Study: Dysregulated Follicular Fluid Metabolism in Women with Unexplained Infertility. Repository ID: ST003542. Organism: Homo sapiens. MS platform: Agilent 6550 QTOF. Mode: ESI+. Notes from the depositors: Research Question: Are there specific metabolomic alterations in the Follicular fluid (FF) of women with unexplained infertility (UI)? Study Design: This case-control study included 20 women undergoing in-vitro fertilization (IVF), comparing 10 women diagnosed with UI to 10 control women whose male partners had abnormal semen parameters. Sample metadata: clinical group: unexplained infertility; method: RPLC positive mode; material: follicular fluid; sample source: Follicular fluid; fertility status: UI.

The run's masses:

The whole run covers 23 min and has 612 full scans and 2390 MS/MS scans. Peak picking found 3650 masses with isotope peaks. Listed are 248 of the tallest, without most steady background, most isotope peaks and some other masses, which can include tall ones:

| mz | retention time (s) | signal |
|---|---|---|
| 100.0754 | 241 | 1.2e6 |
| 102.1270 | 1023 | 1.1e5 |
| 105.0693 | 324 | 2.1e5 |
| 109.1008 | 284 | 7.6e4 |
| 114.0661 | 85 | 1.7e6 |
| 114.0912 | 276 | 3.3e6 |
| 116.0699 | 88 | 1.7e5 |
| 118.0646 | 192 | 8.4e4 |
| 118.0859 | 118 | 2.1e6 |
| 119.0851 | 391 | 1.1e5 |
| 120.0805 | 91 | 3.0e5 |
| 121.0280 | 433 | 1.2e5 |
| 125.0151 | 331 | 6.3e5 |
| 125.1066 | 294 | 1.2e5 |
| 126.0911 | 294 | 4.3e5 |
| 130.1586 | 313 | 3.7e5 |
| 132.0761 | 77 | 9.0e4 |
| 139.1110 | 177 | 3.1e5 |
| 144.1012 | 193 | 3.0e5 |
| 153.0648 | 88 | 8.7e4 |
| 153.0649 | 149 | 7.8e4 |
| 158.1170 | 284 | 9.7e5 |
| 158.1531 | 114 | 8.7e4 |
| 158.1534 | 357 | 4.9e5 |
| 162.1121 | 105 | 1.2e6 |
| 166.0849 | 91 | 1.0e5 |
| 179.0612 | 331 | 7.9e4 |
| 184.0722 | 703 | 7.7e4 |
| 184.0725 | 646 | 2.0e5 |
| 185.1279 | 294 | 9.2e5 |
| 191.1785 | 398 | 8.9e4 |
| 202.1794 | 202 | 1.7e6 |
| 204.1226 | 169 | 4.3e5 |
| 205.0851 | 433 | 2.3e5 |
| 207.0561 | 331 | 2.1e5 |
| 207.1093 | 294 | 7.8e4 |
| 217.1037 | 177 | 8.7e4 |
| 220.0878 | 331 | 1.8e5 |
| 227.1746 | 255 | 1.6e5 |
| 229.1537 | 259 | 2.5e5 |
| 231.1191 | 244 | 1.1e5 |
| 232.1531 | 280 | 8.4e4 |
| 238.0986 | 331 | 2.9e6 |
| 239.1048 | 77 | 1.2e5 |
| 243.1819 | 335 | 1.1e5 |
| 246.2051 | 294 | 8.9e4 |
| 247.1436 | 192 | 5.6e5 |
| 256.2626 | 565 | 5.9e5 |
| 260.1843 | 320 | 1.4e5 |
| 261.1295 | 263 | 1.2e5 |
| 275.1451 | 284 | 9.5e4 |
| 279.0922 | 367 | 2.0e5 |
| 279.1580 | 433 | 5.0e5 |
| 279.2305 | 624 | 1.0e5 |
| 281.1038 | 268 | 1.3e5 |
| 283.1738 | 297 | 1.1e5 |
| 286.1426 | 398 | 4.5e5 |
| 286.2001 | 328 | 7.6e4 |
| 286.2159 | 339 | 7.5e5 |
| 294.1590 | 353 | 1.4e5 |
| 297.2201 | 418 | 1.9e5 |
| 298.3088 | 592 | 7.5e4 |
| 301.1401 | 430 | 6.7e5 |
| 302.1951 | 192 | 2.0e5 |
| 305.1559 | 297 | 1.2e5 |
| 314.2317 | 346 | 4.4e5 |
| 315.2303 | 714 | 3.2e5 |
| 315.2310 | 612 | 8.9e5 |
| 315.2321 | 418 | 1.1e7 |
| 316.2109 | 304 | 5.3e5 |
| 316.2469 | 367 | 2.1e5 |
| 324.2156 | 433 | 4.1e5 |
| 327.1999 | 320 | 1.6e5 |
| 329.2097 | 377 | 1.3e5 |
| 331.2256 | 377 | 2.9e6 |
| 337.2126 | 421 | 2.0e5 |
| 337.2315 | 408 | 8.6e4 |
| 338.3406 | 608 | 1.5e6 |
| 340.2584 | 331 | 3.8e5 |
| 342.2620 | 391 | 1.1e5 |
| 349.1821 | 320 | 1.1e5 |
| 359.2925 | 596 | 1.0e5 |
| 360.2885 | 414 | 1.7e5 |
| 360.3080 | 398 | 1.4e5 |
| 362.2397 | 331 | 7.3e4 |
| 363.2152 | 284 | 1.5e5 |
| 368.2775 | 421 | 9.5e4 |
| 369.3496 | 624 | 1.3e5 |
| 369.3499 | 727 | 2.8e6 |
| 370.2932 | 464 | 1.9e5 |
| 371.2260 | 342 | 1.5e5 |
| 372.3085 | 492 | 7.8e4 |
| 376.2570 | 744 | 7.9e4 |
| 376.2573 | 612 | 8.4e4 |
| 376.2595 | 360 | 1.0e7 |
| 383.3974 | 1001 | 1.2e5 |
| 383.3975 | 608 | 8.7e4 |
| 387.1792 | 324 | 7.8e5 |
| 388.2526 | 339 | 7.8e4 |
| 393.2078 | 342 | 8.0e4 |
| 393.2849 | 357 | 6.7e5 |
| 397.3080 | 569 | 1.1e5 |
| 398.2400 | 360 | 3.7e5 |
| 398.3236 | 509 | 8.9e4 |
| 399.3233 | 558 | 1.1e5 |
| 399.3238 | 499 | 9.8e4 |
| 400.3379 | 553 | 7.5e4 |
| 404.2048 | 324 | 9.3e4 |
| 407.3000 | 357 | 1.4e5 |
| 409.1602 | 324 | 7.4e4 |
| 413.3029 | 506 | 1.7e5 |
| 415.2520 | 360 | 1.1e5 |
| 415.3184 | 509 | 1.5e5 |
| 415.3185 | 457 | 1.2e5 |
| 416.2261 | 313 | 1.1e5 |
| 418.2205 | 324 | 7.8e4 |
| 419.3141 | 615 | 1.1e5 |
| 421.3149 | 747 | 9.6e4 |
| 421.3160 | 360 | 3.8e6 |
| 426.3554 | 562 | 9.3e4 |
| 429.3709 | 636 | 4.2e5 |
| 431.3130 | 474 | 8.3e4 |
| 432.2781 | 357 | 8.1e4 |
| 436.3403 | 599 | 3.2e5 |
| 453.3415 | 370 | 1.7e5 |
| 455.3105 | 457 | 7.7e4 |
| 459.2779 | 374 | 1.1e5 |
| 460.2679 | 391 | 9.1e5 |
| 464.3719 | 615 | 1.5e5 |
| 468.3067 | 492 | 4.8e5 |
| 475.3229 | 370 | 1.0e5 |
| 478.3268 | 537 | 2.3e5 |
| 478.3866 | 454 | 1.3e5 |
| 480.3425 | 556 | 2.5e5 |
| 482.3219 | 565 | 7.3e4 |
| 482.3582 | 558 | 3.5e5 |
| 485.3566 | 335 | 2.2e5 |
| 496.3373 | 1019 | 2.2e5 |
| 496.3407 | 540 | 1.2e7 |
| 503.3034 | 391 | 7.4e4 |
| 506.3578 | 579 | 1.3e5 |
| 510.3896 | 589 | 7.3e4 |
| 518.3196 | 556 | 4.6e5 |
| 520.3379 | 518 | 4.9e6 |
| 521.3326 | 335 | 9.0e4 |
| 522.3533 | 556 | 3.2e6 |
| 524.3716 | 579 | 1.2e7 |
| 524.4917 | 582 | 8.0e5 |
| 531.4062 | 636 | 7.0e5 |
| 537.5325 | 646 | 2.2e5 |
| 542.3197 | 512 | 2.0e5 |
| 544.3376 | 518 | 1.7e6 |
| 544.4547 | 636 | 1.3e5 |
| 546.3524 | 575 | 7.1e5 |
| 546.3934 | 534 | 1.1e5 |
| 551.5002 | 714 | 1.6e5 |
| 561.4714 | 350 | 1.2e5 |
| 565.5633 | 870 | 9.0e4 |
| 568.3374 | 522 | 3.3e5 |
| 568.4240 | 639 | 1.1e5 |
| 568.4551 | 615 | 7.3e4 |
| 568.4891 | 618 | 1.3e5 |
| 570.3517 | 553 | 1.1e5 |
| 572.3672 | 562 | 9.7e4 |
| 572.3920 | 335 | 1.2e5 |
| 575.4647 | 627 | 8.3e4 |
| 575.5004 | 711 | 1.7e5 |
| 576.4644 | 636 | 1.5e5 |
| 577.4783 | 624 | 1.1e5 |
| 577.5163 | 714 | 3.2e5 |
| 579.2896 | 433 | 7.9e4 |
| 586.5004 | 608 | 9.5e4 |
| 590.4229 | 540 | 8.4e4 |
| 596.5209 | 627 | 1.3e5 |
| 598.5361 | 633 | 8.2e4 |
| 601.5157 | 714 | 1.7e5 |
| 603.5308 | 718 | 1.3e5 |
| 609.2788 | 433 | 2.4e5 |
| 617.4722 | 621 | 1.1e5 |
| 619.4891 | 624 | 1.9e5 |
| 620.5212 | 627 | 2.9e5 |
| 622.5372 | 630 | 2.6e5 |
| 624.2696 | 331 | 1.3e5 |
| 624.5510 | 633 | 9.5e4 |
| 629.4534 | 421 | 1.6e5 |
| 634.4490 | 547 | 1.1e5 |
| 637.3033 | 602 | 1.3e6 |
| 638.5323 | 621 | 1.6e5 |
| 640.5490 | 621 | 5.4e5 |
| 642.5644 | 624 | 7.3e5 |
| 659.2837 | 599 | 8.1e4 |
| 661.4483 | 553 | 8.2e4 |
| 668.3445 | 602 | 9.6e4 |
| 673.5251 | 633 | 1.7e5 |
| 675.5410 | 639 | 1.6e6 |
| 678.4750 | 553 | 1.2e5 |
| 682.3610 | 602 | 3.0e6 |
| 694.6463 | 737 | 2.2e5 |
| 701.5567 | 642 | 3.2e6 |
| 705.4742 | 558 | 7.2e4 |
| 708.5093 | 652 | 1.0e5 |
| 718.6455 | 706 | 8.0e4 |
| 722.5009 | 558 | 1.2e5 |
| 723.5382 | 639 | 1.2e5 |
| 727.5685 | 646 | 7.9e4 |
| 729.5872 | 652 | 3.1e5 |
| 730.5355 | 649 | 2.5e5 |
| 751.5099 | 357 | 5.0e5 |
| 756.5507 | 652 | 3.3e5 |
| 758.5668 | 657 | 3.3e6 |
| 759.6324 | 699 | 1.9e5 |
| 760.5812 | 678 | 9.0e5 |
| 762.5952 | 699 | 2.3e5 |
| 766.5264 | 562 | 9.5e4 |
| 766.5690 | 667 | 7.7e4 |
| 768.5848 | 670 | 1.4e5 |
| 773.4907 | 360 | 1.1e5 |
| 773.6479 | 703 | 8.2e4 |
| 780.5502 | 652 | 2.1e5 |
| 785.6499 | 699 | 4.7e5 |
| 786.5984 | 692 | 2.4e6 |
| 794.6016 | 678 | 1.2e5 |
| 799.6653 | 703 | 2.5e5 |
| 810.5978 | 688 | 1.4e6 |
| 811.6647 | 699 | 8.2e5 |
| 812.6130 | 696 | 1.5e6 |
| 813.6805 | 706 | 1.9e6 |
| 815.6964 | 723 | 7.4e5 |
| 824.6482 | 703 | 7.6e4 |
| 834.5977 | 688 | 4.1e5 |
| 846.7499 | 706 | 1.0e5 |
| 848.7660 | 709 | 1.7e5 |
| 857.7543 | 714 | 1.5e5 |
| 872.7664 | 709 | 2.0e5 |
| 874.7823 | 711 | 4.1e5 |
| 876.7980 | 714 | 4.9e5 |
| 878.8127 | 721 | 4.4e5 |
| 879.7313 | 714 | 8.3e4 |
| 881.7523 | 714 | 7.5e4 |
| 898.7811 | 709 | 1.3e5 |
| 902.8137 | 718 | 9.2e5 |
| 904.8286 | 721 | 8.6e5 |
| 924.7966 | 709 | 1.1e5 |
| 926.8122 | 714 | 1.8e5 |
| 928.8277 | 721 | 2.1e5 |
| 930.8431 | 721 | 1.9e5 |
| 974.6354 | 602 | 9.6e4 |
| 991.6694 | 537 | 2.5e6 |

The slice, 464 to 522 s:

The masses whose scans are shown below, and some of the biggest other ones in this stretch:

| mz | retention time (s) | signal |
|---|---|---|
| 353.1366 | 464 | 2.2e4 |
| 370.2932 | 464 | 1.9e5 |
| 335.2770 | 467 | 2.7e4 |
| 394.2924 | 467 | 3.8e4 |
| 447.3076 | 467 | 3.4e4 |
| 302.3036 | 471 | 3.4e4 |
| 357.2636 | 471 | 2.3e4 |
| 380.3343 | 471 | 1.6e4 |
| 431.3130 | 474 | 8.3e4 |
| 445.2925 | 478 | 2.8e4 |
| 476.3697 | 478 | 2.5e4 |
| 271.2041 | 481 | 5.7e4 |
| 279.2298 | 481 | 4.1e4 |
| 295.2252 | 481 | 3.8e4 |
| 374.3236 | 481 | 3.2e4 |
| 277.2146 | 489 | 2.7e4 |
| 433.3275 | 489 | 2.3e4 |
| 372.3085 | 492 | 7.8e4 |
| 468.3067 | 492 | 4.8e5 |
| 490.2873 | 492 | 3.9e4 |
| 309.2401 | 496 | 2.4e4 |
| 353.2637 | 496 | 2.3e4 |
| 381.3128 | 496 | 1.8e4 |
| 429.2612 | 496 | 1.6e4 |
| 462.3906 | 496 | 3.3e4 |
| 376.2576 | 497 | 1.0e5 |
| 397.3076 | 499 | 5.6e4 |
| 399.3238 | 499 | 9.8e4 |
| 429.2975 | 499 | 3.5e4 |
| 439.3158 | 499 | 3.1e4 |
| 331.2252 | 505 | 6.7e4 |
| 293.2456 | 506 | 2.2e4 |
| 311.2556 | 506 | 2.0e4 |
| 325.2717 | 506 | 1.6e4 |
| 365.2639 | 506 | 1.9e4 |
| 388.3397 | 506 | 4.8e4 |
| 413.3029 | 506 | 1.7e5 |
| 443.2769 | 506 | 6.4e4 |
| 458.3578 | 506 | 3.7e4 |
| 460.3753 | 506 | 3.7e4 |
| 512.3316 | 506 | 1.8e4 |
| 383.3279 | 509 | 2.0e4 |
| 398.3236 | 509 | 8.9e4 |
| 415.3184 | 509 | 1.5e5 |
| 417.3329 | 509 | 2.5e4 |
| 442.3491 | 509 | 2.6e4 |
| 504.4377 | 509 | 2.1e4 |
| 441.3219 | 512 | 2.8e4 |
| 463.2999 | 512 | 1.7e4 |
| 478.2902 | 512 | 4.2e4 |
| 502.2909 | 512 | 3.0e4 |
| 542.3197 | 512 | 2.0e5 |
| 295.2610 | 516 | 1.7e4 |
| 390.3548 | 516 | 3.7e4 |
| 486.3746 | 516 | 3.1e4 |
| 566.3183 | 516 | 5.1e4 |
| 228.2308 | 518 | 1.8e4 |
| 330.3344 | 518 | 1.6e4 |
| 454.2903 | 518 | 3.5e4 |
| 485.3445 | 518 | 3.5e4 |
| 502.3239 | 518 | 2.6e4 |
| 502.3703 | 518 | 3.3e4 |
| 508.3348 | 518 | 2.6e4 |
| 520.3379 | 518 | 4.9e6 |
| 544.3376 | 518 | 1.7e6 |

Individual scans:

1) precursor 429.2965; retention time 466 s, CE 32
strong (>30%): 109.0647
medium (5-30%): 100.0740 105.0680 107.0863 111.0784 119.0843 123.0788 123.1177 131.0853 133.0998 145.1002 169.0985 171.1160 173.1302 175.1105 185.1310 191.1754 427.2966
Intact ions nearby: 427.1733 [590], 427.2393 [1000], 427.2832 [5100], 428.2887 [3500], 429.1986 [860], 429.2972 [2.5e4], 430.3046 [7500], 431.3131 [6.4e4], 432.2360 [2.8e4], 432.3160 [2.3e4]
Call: Ion formula probably C27H41O4+. A better scan would help confirm this.
Annotated peaks:
- 185.1310 C14H17+
- 175.1105 C12H15O+
- 171.1160 C13H15+
- 145.1002 C11H13+
- 133.0998 C10H13+
- 131.0853 C10H11+
- 123.0788 C8H11O+
- 119.0843 C9H11+
- 109.0647 C7H9O+

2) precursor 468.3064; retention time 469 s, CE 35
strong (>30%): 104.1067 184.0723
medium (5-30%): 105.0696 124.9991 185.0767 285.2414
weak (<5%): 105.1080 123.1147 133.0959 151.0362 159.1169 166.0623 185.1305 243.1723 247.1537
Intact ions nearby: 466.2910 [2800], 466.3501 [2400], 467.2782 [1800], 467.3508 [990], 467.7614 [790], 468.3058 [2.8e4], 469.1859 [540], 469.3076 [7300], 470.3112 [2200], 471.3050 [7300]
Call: Lipid: LPC 14:0 (C22H46NO7P, [M+H]+).
Annotated peaks:
- 285.2414 C17H33O3+
- 184.0723 C5H15NO4P+
- 124.9991 C2H6O4P+
- 105.0696 C8H9+
- 104.1067 C5H14NO+

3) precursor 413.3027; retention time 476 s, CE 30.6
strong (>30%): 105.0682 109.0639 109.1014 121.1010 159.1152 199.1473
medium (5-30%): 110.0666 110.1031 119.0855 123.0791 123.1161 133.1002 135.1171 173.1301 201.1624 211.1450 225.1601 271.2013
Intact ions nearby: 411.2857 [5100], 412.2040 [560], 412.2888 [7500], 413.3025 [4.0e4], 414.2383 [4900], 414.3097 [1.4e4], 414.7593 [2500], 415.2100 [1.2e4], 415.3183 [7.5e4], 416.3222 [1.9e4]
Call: Likely formula C27H40O3 ([M+H]+, ion C27H41O3+).
Annotated peaks:
- 201.1624 C15H21+
- 199.1473 C15H19+
- 159.1152 C12H15+
- 133.1002 C10H13+
- 123.1161 C9H15+
- 123.0791 C8H11O+
- 121.1010 C9H13+
- 119.0855 C9H11+
- 109.1014 C8H13+
- 109.0639 C7H9O+

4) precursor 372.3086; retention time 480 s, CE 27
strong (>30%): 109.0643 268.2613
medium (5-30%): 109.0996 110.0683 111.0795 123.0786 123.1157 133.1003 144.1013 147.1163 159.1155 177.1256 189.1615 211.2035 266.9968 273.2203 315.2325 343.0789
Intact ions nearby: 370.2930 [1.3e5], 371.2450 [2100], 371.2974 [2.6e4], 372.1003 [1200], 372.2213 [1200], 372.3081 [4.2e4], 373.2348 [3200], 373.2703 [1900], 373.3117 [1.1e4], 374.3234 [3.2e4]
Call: Ion formula probably C21H42NO4+.
Annotated peaks:
- 273.2203 C19H29O+
- 268.2613 C17H34NO+
- 211.2035 C14H27O+
- 177.1256 C12H17O+
- 159.1155 C12H15+
- 147.1163 C11H15+
- 144.1013 C7H14NO2+
- 133.1003 C10H13+
- 123.1157 C9H15+
- 111.0795 C7H11O+
- 109.0996 C8H13+
- 109.0643 C7H9O+

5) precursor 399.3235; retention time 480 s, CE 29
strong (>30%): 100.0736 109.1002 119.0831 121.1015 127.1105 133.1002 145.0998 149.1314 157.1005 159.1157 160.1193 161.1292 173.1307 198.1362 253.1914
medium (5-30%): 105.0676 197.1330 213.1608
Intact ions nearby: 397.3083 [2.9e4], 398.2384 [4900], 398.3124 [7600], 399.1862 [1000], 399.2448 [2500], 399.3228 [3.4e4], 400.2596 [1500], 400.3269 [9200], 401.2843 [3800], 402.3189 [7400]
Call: Ion formula probably C27H43O2+. A better scan would help confirm this.

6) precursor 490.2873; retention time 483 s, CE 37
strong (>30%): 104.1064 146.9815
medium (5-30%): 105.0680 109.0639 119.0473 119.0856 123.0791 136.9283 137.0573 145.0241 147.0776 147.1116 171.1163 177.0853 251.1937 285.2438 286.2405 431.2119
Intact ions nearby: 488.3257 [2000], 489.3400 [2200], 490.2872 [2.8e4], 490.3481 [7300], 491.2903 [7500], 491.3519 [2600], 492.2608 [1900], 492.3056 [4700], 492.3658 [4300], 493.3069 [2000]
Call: This mass peaks at the same time as that of scan 2, and together they fit one molecule, C22H46NO7P, as [M+H]+ there and [M+Na]+ here. A weak lead: LPC 14:0, C22H46NO7P, [M+Na]+.
Annotated peaks:
- 285.2438 C20H31N+•
- 171.1163 C13H15+
- 146.9815 C2H5NaO4P+
- 137.0573 C6H10NaO2+
- 123.0791 C8H11O+
- 119.0856 C9H11+
- 109.0639 C7H9O+
- 104.1064 C5H14NO+

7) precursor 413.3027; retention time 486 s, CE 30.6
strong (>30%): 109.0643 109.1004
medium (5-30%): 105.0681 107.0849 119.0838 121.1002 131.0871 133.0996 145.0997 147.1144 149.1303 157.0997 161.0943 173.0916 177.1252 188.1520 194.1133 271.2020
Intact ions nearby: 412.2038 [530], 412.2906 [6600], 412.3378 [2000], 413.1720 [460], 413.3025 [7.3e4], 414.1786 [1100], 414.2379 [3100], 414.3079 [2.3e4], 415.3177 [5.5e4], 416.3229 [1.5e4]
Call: Likely formula C27H40O3 ([M+H]+, ion C27H41O3+). A better scan would help confirm this.
Annotated peaks:
- 161.0943 C11H13O+
- 157.0997 C12H13+
- 145.0997 C11H13+
- 133.0996 C10H13+
- 121.1002 C9H13+
- 109.1004 C8H13+
- 109.0643 C7H9O+
- 107.0849 C8H11+

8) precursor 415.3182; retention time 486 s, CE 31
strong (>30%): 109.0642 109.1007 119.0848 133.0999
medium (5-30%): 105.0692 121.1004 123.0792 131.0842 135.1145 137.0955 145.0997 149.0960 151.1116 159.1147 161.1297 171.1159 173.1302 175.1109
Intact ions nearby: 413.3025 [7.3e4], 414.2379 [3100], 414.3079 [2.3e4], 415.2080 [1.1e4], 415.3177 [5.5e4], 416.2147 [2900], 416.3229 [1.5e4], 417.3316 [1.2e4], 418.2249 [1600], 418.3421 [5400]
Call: Likely formula C27H42O3 ([M+H]+, ion C27H43O3+). Likely class: Steroids and steroid derivatives.
Annotated peaks:
- 175.1109 C12H15O+
- 171.1159 C13H15+
- 151.1116 C10H15O+
- 149.0960 C10H13O+
- 145.0997 C11H13+
- 137.0955 C9H13O+
- 133.0999 C10H13+
- 131.0842 C10H11+
- 123.0792 C8H11O+
- 121.1004 C9H13+
- 119.0848 C9H11+
- 109.1007 C8H13+
- 109.0642 C7H9O+
- 105.0692 C8H9+

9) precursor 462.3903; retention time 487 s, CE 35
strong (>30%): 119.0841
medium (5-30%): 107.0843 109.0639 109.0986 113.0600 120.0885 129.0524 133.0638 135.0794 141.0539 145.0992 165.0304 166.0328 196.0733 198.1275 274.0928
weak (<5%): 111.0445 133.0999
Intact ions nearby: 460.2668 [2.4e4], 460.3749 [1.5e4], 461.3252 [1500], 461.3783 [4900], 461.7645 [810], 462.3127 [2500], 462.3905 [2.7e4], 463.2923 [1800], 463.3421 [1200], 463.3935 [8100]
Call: Fragments with one fitting formula: 141.0539 C7H9O3+, 107.0843 C8H11+.

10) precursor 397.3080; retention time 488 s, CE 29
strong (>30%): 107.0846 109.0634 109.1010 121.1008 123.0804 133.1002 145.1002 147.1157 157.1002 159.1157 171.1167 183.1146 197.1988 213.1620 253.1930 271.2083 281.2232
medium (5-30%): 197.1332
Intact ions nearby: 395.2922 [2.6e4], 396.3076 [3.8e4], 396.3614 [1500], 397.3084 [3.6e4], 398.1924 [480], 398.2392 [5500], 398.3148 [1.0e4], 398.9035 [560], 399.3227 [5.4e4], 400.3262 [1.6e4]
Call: Composition C27H41O2+; not identified further.
Structure candidates, most likely first:
- diosgenin, CC1CCC2(OC1)OC1CC3C4CC=C5CC(O)CCC5(C)C4CCC3(C)C1C2C as [M+H-H2O]+ 41%
- C=C(C)CCC1=C(C)C2C(CC3C4CC=C5CC(O)CCC5(C)C4CCC32C)O1 as [M+H]+ 6%
- something else 53%
Annotated peaks:
- 253.1930 C19H25+
- 213.1620 C16H21+
- 171.1167 C13H15+
- 159.1157 C12H15+
- 157.1002 C12H13+
- 147.1157 C11H15+
- 145.1002 C11H13+
- 133.1002 C10H13+
- 123.0804 C8H11O+
- 121.1008 C9H13+
- 109.1010 C8H13+
- 109.0634 C7H9O+
- 107.0846 C8H11+

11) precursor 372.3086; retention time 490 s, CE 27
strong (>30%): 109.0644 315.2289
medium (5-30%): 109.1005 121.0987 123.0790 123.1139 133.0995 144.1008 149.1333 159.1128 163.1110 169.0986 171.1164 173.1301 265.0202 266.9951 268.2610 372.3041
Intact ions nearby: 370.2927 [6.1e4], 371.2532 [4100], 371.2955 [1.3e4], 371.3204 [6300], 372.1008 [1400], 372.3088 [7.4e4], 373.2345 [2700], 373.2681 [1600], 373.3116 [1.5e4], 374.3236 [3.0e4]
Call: Ion formula probably C21H42NO4+. A better scan would help confirm this.
Annotated peaks:
- 268.2610 C17H34NO+
- 171.1164 C13H15+
- 163.1110 C11H15O+
- 144.1008 C7H14NO2+
- 133.0995 C10H13+
- 123.0790 C8H11O+
- 109.1005 C8H13+
- 109.0644 C7H9O+

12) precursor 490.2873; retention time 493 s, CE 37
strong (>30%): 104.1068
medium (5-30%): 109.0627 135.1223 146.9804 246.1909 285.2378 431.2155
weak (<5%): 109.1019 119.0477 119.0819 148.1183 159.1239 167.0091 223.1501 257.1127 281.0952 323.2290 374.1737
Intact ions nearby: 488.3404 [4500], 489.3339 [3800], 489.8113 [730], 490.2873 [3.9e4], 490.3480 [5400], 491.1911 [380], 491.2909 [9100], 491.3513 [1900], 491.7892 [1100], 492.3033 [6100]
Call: This mass peaks at the same time as that of scan 2, and the two masses fit one molecule, C22H46NO7P, as [M+H]+ there and [M+Na]+ here. Probably LPC 14:0, C22H46NO7P, as [M+Na]+.
Annotated peaks:
- 431.2155 C19H37NaO7P+
- 146.9804 C2H5NaO4P+
- 109.0627 C5H10NaO+
- 104.1068 C5H14NO+

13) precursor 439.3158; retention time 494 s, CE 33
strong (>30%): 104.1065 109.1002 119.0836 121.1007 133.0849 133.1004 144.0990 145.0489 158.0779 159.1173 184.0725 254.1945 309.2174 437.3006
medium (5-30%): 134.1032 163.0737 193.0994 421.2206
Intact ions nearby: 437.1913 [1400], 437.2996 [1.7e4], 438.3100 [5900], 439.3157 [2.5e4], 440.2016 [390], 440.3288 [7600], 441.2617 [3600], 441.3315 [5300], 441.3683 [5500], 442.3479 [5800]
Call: Fragments with one fitting formula: 133.1004 C10H13+, 121.1007 C9H13+, 109.1002 C8H13+, 104.1065 C5H14NO+.

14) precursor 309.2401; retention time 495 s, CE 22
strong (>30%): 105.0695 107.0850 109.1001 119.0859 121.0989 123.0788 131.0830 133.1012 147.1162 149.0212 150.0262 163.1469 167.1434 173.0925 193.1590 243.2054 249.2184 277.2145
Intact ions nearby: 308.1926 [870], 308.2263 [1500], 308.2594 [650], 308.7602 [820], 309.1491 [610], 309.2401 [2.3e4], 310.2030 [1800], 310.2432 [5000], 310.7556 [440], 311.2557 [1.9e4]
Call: Ion formula probably C19H33O3+. A better scan would help confirm this.

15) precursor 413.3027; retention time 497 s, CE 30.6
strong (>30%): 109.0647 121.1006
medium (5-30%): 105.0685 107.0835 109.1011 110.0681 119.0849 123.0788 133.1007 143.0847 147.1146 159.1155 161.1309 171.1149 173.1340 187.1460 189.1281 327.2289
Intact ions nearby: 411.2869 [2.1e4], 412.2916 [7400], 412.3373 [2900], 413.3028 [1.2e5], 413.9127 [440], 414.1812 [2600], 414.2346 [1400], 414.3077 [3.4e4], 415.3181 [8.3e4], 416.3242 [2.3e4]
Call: Likely formula C27H40O3 ([M+H]+, ion C27H41O3+).
Annotated peaks:
- 327.2289 C22H31O2+
- 171.1149 C13H15+
- 161.1309 C12H17+
- 159.1155 C12H15+
- 143.0847 C11H11+
- 133.1007 C10H13+
- 123.0788 C8H11O+
- 121.1006 C9H13+
- 119.0849 C9H11+
- 109.1011 C8H13+
- 109.0647 C7H9O+
- 105.0685 C8H9+

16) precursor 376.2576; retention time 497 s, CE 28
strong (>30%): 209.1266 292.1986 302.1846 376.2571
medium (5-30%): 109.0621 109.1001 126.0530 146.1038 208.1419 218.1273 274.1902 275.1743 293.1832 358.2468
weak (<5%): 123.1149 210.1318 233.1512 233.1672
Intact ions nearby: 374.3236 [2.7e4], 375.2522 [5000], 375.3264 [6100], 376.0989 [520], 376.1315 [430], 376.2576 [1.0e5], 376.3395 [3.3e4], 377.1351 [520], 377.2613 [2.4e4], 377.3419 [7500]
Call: [M+H]+ of C21H33N3O3; a weak lead is CC(C)(C)C(=O)Nc1cc(NC(=O)C(C)(C)C)cc(NC(=O)C(C)(C)C)c1 or something close to it.
Structure candidates for C21H33N3O3 [M+H]+, most likely first:
- CC(C)(C)C(=O)Nc1cc(NC(=O)C(C)(C)C)cc(NC(=O)C(C)(C)C)c1 37%
- N-[3,5-bis(2-methylbutanoylamino)phenyl]-2-methylbutanamide, CCC(C)C(=O)Nc1cc(NC(=O)C(C)CC)cc(NC(=O)C(C)CC)c1 4%
- something else 59%
Annotated peaks:
- 376.2571 precursor
- 358.2468 C21H32N3O2+
- 302.1846 C17H24N3O2+
- 293.1832 C16H25N2O3+
- 275.1743 C16H23N2O2+
- 274.1902 C16H24N3O+
- 218.1273 C12H16N3O+
- 209.1266 C11H17N2O2+
- 109.1001 C8H13+
- 109.0621 C5H7N3+•

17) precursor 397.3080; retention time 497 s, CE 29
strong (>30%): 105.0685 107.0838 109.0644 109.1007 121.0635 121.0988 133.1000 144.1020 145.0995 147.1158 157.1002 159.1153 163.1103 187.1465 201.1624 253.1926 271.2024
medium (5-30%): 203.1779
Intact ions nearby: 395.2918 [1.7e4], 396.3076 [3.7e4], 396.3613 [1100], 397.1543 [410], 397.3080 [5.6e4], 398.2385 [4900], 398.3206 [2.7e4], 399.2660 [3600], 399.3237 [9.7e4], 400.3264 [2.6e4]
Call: Likely formula C27H40O2 ([M+H]+, ion C27H41O2+).
Structure candidates, most likely first:
- diosgenin, CC1CCC2(OC1)OC1CC3C4CC=C5CC(O)CCC5(C)C4CCC3(C)C1C2C as [M+H-H2O]+ 10%
- C=C(C)CCC1=C(C)C2C(CC3C4CC=C5CC(O)CCC5(C)C4CCC32C)O1 as [M+H]+ 4%
- CC(C)C(=O)C=CC(C)C1CCC2C3CCC4CC(=O)C=CC4(C)C3CCC12C as [M+H]+ (in silico) 4%
- something else 82%
Annotated peaks:
- 253.1926 C19H25+
- 203.1779 C15H23+
- 201.1624 C15H21+
- 187.1465 C14H19+
- 163.1103 C11H15O+
- 159.1153 C12H15+
- 157.1002 C12H13+
- 147.1158 C11H15+
- 145.0995 C11H13+
- 133.1000 C10H13+
- 121.0635 C8H9O+
- 109.1007 C8H13+
- 109.0644 C7H9O+
- 105.0685 C8H9+

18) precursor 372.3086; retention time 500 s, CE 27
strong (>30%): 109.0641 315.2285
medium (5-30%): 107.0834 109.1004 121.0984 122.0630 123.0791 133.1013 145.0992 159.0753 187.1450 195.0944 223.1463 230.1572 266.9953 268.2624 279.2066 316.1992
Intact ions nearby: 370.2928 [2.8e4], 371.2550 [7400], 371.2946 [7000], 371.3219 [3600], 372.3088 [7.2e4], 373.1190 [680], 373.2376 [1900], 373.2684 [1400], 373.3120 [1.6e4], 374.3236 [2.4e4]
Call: Ion formula probably C21H42NO4+.
Annotated peaks:
- 268.2624 C17H34NO+
- 133.1013 C10H13+
- 123.0791 C8H11O+
- 109.1004 C8H13+
- 109.0641 C7H9O+

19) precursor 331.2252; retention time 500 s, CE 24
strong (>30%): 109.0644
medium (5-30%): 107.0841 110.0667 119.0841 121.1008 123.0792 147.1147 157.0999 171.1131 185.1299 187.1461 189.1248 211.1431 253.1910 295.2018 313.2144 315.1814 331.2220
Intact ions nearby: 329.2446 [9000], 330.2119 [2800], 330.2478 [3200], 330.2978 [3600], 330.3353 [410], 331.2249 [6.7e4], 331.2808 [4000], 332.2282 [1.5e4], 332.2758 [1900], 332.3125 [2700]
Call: Likely formula C21H30O3 ([M+H]+, ion C21H31O3+). A better scan would help confirm this.
Structure candidates for C21H30O3 [M+H]+, most likely first:
- 21-hydroxyprogesterone64-85-7, CC12CCC(=O)C=C1CCC1C2CCC2(C)C(C(=O)CO)CCC12 25%
- hydroxyprogesterone, CC(=O)C1(O)CCC2C3CCC4=CC(=O)CCC4(C)C3CCC21C 13%
- CCC12CCC3C4CCC(=O)C=C4CCC3C1CCC2C(=O)CO 10%
- CC12CCC(=O)C=C1CCC1C2CCC2(C)C1CCC21OC1(C)O 8%
- 16alpha-hydroxyprogesterone, CC(=O)C1C(O)CC2C3CCC4=CC(=O)CCC4(C)C3CCC21C 8%
- something else 36%
Annotated peaks:
- 331.2220 precursor
- 313.2144 C21H29O2+
- 187.1461 C14H19+
- 157.0999 C12H13+
- 123.0792 C8H11O+
- 121.1008 C9H13+
- 119.0841 C9H11+
- 109.0644 C7H9O+
- 107.0841 C8H11+

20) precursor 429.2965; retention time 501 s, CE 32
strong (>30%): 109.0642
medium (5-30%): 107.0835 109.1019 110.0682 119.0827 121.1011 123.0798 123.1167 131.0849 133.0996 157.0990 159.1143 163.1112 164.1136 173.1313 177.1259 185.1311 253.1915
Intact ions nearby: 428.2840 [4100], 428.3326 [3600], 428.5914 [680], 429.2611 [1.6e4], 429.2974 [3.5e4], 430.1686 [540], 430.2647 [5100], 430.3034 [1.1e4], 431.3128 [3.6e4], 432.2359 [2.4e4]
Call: Fragments with one fitting formula: 173.1313 C13H17+, 163.1112 C11H15O+, 131.0849 C10H11+, 123.1167 C9H15+, 123.0798 C8H11O+, 121.1011 C9H13+, 109.0642 C7H9O+.

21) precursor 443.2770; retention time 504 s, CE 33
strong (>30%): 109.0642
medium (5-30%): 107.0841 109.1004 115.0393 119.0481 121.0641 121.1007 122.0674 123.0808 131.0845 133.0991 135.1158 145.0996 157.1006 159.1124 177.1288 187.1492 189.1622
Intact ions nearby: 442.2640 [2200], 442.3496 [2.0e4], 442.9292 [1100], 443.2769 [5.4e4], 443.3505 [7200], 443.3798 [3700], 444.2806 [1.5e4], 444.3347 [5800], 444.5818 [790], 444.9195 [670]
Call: Ion formula probably C27H39O5+.
Annotated peaks:
- 189.1622 C14H21+
- 157.1006 C12H13+
- 145.0996 C11H13+
- 135.1158 C10H15+
- 131.0845 C10H11+
- 121.1007 C9H13+
- 121.0641 C8H9O+
- 119.0481 C8H7O+
- 115.0393 C5H7O3+
- 109.1004 C8H13+
- 109.0642 C7H9O+
- 107.0841 C8H11+

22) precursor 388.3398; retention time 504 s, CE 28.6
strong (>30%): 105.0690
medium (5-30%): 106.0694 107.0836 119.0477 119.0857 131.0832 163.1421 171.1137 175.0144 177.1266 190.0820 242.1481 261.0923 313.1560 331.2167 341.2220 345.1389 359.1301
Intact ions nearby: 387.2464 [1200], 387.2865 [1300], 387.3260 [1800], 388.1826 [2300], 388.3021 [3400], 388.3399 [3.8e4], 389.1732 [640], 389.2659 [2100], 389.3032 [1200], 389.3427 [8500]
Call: Fragments with one fitting formula: 105.0690 C8H9+. Formula candidates: C22H46NO4+, score 0.13.

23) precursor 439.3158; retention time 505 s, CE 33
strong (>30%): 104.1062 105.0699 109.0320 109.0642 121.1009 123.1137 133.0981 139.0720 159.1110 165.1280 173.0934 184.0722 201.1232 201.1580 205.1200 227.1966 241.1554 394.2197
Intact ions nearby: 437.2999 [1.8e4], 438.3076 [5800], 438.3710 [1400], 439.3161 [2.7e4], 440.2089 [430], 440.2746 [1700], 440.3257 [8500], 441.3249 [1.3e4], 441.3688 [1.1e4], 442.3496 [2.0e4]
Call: Fragments with one fitting formula: 121.1009 C9H13+, 109.0642 C7H9O+, 105.0699 C8H9+, 104.1062 C5H14NO+.

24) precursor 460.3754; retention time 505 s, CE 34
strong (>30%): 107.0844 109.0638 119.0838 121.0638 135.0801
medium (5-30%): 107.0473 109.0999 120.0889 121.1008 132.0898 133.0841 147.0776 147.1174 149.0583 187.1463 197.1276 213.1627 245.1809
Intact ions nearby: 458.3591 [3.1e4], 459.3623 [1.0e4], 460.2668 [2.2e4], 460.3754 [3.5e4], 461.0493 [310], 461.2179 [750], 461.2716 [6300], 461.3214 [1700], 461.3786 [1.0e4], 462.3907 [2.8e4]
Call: Ion formula probably C29H50NO3+. A better scan would help confirm this.
Annotated peaks:
- 213.1627 C16H21+
- 187.1463 C14H19+
- 149.0583 C9H9O2+
- 135.0801 C9H11O+
- 121.1008 C9H13+
- 121.0638 C8H9O+
- 109.0999 C8H13+
- 109.0638 C7H9O+
- 107.0844 C8H11+

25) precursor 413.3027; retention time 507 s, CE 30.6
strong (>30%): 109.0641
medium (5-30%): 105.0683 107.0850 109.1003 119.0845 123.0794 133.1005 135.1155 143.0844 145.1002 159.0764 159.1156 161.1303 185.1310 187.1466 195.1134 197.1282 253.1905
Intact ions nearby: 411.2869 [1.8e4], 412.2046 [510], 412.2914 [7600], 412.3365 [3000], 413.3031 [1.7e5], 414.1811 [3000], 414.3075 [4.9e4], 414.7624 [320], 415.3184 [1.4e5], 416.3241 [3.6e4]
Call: [M+H]+ of C27H40O3; a weak lead is CC(C(=O)OC1CCC2C3CCC4=CC(=O)CCC4(C)C3CCC12C)C1CCCC1 or something close to it.
Annotated peaks:
- 187.1466 C14H19+
- 185.1310 C14H17+
- 159.1156 C12H15+
- 145.1002 C11H13+
- 143.0844 C11H11+
- 135.1155 C10H15+
- 133.1005 C10H13+
- 123.0794 C8H11O+
- 119.0845 C9H11+
- 109.1003 C8H13+
- 109.0641 C7H9O+
- 107.0850 C8H11+
- 105.0683 C8H9+

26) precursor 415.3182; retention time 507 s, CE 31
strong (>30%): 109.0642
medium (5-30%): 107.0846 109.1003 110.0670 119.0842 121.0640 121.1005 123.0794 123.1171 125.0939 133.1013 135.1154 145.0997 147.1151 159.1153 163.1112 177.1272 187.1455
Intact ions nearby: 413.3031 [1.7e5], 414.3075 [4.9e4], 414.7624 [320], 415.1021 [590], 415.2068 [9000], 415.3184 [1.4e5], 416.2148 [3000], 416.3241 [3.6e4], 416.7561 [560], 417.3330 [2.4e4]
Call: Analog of testosterone 4-methylvalerate (CC(C)CCC(=O)OC1CCC2C3CCC4=CC(=O)CCC4(C)C3CCC12C); mass difference +28.0313, +C2H4. Likely C27H42O3, observed as [M+H]+. Treat the relationship as a lead only.
Annotated peaks:
- 177.1272 C12H17O+
- 163.1112 C11H15O+
- 159.1153 C12H15+
- 147.1151 C11H15+
- 145.0997 C11H13+
- 135.1154 C10H15+
- 133.1013 C10H13+
- 123.1171 C9H15+
- 123.0794 C8H11O+
- 121.1005 C9H13+
- 121.0640 C8H9O+
- 119.0842 C9H11+
- 109.1003 C8H13+
- 109.0642 C7H9O+
- 107.0846 C8H11+

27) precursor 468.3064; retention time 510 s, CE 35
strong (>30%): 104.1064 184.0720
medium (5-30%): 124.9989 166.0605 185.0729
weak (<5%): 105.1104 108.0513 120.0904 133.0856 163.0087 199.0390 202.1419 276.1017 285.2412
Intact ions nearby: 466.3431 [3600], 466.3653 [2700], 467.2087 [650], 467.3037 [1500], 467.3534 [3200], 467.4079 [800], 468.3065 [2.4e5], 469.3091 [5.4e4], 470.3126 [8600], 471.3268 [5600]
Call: LPC 14:0, C22H46NO7P, [M+H]+; lysophosphatidylcholine by its class-specific fragments.
Annotated peaks:
- 184.0720 C5H15NO4P+
- 124.9989 C2H6O4P+
- 104.1064 C5H14NO+

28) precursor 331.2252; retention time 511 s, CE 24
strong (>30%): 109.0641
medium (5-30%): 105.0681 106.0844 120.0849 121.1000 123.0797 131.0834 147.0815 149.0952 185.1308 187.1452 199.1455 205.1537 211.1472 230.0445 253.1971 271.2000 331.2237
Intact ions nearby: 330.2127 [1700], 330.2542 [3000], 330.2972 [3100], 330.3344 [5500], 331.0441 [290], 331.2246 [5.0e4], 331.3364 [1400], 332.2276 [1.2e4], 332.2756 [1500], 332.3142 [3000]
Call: Composition C21H31O3+; not identified further.
Structure candidates for C21H30O3 [M+H]+, most likely first:
- 16alpha-hydroxyprogesterone, CC(=O)C1C(O)CC2C3CCC4=CC(=O)CCC4(C)C3CCC21C 20%
- hydroxyprogesterone, CC(=O)C1(O)CCC2C3CCC4=CC(=O)CCC4(C)C3CCC21C 12%
- COC(=O)C1CCC2C3CCC4=CC(=O)CCC4(C)C3CCC12C 5%
- 17alpha-hydroxyprogesterone, CC(=O)C1(O)CCC2C3CC=C4CC(=O)CCC4(C)C3CCC21C 4%
- 21-hydroxyprogesterone64-85-7, CC12CCC(=O)C=C1CCC1C2CCC2(C)C(C(=O)CO)CCC12 4%
- something else 55%
Annotated peaks:
- 331.2237 precursor
- 211.1472 C16H19+
- 185.1308 C14H17+
- 149.0952 C10H13O+
- 123.0797 C8H11O+
- 121.1000 C9H13+
- 109.0641 C7H9O+

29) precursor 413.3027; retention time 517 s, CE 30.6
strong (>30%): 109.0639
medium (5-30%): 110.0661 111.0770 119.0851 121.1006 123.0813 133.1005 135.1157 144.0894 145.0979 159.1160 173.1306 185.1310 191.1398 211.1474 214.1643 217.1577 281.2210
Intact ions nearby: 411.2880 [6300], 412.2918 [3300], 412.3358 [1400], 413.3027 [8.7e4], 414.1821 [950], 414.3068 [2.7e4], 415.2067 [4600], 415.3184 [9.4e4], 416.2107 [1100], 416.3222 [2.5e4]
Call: Composition C27H41O3+; not identified further.
Annotated peaks:
- 217.1577 C15H21O+
- 211.1474 C16H19+
- 185.1310 C14H17+
- 173.1306 C13H17+
- 159.1160 C12H15+
- 135.1157 C10H15+
- 133.1005 C10H13+
- 121.1006 C9H13+
- 119.0851 C9H11+
- 109.0639 C7H9O+

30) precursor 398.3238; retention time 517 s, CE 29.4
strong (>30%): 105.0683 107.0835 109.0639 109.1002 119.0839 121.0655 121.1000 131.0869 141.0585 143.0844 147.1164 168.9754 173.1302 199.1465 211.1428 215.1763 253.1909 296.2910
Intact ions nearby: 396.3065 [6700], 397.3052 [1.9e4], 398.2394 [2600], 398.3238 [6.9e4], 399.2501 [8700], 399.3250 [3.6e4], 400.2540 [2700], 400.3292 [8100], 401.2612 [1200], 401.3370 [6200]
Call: Fragments with one fitting formula: 147.1164 C11H15+, 143.0844 C11H11+, 121.1000 C9H13+, 109.1002 C8H13+.

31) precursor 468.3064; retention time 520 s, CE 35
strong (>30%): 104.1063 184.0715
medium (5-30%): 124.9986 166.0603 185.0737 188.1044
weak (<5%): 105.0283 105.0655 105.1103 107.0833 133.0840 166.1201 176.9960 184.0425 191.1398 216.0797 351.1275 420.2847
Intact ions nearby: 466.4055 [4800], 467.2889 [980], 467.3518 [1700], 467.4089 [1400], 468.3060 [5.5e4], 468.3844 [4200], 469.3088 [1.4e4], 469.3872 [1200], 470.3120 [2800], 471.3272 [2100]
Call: LPC 14:0, C22H46NO7P, [M+H]+; lysophosphatidylcholine by its class-specific fragments. The spectrum gives chain length, not branching or attachment site.
Annotated peaks:
- 184.0715 C5H15NO4P+
- 124.9986 C2H6O4P+
- 104.1063 C5H14NO+

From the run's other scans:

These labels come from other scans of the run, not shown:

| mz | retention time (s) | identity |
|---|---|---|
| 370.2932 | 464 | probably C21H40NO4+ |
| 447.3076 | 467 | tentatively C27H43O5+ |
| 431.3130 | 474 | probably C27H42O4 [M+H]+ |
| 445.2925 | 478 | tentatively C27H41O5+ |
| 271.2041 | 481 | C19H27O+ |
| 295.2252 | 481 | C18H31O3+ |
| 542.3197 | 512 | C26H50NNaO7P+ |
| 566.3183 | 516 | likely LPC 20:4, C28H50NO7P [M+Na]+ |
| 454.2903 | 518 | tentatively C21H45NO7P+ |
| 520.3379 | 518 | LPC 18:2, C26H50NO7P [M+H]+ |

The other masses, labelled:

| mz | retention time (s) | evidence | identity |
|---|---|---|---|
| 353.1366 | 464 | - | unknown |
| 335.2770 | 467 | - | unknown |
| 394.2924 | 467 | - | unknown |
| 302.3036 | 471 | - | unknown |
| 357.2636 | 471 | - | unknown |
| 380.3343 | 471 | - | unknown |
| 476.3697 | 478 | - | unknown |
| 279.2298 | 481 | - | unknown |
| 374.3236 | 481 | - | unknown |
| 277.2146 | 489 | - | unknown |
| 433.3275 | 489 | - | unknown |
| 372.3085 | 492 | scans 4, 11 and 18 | tentatively C21H42NO4+ |
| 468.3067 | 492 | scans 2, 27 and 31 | LPC 14:0, C22H46NO7P [M+H]+ |
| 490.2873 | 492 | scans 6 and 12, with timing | probably [M+Na]+ of the molecule that gives 468.3067 (LPC 14:0) |
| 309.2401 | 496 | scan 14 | tentatively C19H33O3+ |
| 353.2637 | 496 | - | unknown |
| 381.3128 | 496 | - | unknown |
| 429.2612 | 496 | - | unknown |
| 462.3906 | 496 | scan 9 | unknown |
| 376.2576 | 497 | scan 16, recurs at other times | tentatively CC(C)(C)C(=O)Nc1cc(NC(=O)C(C)(C)C)cc(NC(=O)C(C)(C)C)c1 or an isomer, C21H33N3O3 [M+H]+, usually a lab contaminant (perhaps background, or a peak's tail) |
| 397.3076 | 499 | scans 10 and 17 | probably C27H40O2 [M+H]+ |
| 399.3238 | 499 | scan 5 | tentatively C27H43O2+ |
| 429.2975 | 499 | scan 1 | tentatively C27H41O4+ |
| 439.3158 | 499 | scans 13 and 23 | unknown |
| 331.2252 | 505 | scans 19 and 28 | probably C21H30O3 [M+H]+ |
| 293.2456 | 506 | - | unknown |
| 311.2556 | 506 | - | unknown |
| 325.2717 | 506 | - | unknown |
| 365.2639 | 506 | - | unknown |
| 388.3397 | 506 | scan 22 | unknown |
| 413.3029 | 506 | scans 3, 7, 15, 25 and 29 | tentatively CC(C(=O)OC1CCC2C3CCC4=CC(=O)CCC4(C)C3CCC12C)C1CCCC1 or an isomer, C27H40O3 [M+H]+ |
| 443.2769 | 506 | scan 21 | tentatively C27H39O5+ |
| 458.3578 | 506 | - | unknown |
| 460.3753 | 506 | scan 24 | tentatively C29H50NO3+ |
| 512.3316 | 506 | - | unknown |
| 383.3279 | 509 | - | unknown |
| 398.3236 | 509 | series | likely a PEG-type polymer or detergent, one of a series with steps of C2H4O |
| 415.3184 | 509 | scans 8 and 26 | probably C27H42O3 [M+H]+ |
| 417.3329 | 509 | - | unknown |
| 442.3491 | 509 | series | likely a PEG-type polymer or detergent, one of a series with steps of C2H4O |
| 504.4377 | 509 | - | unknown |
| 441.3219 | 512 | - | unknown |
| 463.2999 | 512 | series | likely a PEG-type polymer or detergent, one of a series with steps of C2H4O |
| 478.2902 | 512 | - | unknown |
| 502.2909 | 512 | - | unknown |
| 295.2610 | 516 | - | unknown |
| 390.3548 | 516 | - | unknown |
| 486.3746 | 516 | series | likely a PEG-type polymer or detergent, one of a series with steps of C2H4O |
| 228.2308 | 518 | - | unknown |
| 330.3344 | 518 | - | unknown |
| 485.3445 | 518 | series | likely a PEG-type polymer or detergent, one of a series with steps of C2H4O |
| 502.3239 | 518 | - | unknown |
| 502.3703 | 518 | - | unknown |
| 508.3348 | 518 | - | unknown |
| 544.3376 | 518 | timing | probably [M+H]+ of the molecule that gives 566.3183 (likely LPC 20:4) |

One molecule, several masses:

- At 492 s, 2 masses probably come from one molecule, LPC 14:0 (C22H46NO7P): 468.3067 [M+H]+ and 490.2873 [M+Na]+.
- At 516 s, 2 masses probably come from one molecule, likely LPC 20:4 (C28H50NO7P): 566.3183 [M+Na]+ and 544.3376 [M+H]+.